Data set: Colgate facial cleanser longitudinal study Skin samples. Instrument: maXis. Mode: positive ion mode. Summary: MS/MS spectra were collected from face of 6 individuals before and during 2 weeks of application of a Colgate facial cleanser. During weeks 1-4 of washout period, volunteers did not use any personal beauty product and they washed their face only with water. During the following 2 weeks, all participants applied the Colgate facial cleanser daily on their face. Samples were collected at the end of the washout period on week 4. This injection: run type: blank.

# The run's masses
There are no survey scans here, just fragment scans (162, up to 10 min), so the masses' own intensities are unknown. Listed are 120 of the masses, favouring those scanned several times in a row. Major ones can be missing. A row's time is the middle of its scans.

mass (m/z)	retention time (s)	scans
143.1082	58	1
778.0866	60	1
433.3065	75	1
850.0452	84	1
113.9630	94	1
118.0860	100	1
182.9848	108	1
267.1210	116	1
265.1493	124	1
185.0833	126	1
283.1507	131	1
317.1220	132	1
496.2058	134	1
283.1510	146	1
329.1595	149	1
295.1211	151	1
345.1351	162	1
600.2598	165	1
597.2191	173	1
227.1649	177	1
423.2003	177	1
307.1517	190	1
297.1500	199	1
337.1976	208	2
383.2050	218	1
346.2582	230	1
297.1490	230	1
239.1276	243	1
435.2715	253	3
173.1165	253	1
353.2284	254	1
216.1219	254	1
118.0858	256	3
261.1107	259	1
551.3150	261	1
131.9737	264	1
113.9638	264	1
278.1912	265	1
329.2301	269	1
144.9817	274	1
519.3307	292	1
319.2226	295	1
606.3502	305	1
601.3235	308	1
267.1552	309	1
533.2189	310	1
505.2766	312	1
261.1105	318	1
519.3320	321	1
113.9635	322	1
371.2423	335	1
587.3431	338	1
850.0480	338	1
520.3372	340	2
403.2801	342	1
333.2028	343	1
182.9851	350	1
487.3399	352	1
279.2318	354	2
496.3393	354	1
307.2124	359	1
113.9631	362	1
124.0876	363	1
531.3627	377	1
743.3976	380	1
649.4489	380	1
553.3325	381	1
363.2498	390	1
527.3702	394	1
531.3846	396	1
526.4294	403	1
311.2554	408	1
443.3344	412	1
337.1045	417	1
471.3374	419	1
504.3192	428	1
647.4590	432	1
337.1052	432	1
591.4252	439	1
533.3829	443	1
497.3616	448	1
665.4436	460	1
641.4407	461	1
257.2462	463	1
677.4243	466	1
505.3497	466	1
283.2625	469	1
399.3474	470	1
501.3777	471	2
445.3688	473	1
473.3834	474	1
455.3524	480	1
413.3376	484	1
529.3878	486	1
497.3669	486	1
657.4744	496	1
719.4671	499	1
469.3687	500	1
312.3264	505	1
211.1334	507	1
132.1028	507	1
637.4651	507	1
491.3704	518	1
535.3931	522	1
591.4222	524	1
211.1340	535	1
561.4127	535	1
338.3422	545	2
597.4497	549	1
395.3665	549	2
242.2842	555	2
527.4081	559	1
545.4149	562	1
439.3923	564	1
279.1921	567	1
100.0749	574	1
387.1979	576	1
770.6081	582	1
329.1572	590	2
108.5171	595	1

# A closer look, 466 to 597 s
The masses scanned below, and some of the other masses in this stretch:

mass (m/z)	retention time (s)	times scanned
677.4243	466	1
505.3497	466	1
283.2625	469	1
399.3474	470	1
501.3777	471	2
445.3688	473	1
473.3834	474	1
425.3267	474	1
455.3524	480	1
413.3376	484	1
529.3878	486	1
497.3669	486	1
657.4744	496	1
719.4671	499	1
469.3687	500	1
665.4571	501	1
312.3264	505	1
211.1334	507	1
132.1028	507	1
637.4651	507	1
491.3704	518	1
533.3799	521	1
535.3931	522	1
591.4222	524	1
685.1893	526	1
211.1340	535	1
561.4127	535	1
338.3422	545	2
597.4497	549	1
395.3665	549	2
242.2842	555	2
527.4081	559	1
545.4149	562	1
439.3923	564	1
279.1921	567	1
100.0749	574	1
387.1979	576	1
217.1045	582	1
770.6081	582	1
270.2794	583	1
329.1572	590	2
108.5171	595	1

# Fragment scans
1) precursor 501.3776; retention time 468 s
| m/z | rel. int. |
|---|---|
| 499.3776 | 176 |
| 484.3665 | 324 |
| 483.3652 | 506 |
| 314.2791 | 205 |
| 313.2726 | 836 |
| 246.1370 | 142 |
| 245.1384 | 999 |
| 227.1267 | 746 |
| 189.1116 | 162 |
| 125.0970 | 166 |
Tentative composition C28H53O7+.
Fragment ions: 483.3652 C28H51O6+ (loss of H2O); 313.2726 C19H37O3+; 245.1384 C12H21O5+; 227.1267 C12H19O4+; 189.1116 C9H17O4+; 125.0970 C8H13O+

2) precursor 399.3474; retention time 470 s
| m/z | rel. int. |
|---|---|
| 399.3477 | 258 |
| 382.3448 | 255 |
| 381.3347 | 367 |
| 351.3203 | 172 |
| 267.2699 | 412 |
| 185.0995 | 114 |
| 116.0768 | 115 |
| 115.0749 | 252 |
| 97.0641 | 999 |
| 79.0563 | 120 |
Ion C24H47O4+, likely [M+H]+ of C24H46O4; structure open. (p = 0.79).
Fragment ions: 399.3477 precursor; 381.3347 C24H45O3+ (loss of H2O); 267.2699 C18H35O+; 115.0749 C6H11O2+; 97.0641 C6H9O+

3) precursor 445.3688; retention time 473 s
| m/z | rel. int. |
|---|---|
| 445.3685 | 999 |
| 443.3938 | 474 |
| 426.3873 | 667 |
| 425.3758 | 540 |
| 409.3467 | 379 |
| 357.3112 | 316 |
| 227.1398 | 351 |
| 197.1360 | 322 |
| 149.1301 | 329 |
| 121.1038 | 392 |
Tentative composition C29H49O3+. This scan alone may not settle the call. Much of the strong signal is not assigned to this ion.

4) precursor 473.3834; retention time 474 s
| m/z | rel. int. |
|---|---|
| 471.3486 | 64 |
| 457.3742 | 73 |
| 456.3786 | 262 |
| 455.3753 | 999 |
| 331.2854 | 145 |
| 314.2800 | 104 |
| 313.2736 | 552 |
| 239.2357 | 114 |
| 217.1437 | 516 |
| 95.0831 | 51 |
Tentative composition C27H53O6+.
Fragment ions: 455.3753 C27H51O5+ (loss of H2O); 331.2854 C19H39O4+; 313.2736 C19H37O3+; 239.2357 C16H31O+; 217.1437 C11H21O4+

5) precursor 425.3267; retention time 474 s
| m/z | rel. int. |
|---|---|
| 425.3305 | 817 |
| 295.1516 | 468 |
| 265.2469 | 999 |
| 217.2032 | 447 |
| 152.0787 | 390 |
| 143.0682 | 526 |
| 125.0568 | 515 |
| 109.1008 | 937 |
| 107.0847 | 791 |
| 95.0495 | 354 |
Fragments with one fitting formula: 109.1008 C8H13+. No formula scored well. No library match.

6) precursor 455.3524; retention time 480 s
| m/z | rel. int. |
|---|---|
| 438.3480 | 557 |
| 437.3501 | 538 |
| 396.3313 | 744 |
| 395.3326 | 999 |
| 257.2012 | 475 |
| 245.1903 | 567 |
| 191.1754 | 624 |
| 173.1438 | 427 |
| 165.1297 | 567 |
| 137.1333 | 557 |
Mass differences fit C2H4O2 to 395.3326. Fragments with one fitting formula: 137.1333 C10H17+. No formula scored well. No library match.

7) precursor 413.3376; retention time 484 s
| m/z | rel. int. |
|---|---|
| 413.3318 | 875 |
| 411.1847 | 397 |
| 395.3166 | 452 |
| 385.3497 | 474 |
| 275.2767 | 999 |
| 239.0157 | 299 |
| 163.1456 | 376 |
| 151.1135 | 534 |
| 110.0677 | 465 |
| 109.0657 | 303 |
Fragments with one fitting formula: 109.0657 C7H9O+. No formula scored well. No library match.

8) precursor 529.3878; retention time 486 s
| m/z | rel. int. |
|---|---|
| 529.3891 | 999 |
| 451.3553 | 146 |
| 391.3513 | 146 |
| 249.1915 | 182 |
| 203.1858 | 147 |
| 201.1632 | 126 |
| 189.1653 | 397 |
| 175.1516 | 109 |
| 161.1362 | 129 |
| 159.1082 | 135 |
Composition C33H53O5+; not identified further. This scan alone may not settle the call.

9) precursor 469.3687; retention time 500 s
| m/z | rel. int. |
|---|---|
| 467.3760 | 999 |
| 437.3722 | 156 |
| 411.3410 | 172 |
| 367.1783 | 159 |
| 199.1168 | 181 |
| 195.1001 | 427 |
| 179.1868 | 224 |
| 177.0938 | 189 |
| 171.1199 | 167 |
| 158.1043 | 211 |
Tentative composition C31H49O3+. This scan alone may not settle the call. Much of the strong signal is not assigned to this ion.

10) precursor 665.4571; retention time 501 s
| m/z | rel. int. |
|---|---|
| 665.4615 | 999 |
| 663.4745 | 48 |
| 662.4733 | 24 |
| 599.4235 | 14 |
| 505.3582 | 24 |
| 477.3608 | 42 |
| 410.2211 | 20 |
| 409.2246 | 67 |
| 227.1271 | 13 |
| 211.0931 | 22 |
Tentative composition C36H66NaO9+. Another ion of the same compound would help confirm this.

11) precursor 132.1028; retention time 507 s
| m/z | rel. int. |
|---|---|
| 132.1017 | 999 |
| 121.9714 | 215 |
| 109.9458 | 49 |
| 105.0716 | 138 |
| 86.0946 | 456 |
Tentative composition C6H14NO2+. This scan alone may not settle the call.

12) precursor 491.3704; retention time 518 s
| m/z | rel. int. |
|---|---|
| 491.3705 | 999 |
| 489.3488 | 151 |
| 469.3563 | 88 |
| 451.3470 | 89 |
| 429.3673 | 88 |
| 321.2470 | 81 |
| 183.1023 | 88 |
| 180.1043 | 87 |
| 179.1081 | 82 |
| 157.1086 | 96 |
Tentative composition C30H51O5+. This scan alone may not settle the call.

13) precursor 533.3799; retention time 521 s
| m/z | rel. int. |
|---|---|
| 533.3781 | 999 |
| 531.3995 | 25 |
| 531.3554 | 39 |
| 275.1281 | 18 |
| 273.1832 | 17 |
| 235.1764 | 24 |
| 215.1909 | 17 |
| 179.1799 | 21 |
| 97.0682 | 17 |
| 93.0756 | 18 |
No formula scored well. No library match.

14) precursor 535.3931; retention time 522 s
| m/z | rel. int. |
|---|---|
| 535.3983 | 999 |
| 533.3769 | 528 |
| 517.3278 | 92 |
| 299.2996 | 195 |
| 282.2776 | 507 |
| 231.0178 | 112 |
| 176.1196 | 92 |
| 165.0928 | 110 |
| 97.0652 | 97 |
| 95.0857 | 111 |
Fragments with one fitting formula: 95.0857 C7H11+. No formula scored well. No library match.

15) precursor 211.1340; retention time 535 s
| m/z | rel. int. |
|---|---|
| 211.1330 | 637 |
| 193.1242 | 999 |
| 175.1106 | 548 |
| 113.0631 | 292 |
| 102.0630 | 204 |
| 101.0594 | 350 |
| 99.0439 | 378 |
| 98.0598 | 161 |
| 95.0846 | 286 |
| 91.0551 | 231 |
Tentative composition C12H19O3+. This scan alone may not settle the call.

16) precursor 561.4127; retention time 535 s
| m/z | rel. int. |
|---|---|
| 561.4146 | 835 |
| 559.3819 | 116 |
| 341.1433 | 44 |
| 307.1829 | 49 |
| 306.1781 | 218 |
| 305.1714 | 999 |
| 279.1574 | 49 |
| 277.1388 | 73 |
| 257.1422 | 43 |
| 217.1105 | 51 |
Tentative composition C34H57O6+. This scan alone may not settle the call. Much of the strong signal is not assigned to this ion.

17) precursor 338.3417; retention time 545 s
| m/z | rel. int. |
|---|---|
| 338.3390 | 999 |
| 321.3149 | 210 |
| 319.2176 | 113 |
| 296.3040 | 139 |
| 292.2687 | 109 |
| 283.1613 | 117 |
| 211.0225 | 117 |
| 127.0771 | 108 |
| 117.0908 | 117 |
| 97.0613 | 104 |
Tentative composition C22H44NO+.

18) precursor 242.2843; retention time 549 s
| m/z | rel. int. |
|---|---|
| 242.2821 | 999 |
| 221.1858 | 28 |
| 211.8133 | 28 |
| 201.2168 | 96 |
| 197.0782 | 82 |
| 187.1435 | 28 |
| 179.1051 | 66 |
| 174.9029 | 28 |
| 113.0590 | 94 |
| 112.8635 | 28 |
Tentative composition C16H36N+.

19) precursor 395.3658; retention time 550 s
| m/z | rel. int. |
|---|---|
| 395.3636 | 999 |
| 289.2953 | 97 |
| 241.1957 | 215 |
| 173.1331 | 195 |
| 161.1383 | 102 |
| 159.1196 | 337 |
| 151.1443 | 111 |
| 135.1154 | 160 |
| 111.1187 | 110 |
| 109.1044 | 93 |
Tentative composition C29H47+. This scan alone may not settle the call.

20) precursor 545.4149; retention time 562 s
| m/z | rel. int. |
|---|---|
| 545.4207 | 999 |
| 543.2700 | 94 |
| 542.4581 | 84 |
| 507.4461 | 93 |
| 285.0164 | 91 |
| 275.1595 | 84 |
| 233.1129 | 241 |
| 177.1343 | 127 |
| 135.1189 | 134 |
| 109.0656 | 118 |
Fragments with one fitting formula: 109.0656 C7H9O+. No formula scored well. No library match.

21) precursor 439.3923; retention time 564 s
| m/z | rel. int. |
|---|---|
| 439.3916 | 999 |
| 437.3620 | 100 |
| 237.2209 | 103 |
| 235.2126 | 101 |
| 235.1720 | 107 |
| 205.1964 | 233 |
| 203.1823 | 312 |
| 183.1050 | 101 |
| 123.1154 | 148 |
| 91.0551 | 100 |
Tentative composition C31H51O+. This scan alone may not settle the call.

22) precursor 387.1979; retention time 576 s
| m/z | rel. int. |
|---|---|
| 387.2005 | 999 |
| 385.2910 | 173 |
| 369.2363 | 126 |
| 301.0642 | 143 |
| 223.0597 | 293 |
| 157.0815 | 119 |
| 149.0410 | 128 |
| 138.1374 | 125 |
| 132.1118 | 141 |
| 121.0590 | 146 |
Fragments with one fitting formula: 132.1118 C5H14N3O+. No formula scored well. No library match.

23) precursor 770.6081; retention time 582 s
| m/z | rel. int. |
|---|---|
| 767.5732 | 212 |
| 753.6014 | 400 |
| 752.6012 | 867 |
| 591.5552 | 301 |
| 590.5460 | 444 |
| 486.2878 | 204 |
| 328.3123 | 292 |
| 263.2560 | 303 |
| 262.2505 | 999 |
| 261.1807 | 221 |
Tentative composition C44H84NO9+. (p = 0.58).
Fragment ions: 752.6012 C44H82NO8+ (loss of H2O); 590.5460 C38H72NO3+; 262.2505 C18H32N+

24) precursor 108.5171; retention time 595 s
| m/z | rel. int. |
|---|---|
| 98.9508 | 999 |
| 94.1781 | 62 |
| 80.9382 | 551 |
Likely inorganic or metal-containing ion. This scan alone may not settle the call. (p = 0.78)

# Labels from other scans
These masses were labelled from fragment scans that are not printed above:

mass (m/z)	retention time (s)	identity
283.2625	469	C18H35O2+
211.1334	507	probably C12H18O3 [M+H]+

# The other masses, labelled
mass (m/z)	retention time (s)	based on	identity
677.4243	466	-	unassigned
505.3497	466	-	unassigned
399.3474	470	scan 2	probably C24H46O4 [M+H]+
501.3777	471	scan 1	tentatively C28H53O7+
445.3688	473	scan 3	tentatively C29H49O3+ (the spectrum may be mixed)
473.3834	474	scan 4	tentatively C27H53O6+
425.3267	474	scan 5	unassigned
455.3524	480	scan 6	unassigned
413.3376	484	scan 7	unassigned
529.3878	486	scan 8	probably C33H53O5+
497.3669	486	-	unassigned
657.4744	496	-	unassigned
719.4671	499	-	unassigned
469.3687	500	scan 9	tentatively C31H49O3+ (the spectrum may be mixed)
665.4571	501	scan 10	tentatively C36H66NaO9+
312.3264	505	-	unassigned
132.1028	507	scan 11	tentatively C6H14NO2+
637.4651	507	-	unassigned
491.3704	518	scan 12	tentatively C30H51O5+
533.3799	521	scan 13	unassigned
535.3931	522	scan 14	unassigned
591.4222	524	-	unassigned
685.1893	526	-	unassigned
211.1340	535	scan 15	tentatively C12H19O3+
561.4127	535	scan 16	tentatively C34H57O6+ (the spectrum may be mixed)
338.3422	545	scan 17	tentatively C22H44NO+
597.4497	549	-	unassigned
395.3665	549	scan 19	tentatively C29H47+
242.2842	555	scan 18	tentatively C16H36N+
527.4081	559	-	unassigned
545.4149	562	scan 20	unassigned
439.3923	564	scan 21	tentatively C31H51O+
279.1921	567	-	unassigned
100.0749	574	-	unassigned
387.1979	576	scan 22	unassigned
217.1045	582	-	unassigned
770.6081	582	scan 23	tentatively C44H84NO9+
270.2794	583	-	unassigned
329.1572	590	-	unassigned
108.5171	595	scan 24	probably an inorganic or metal-containing ion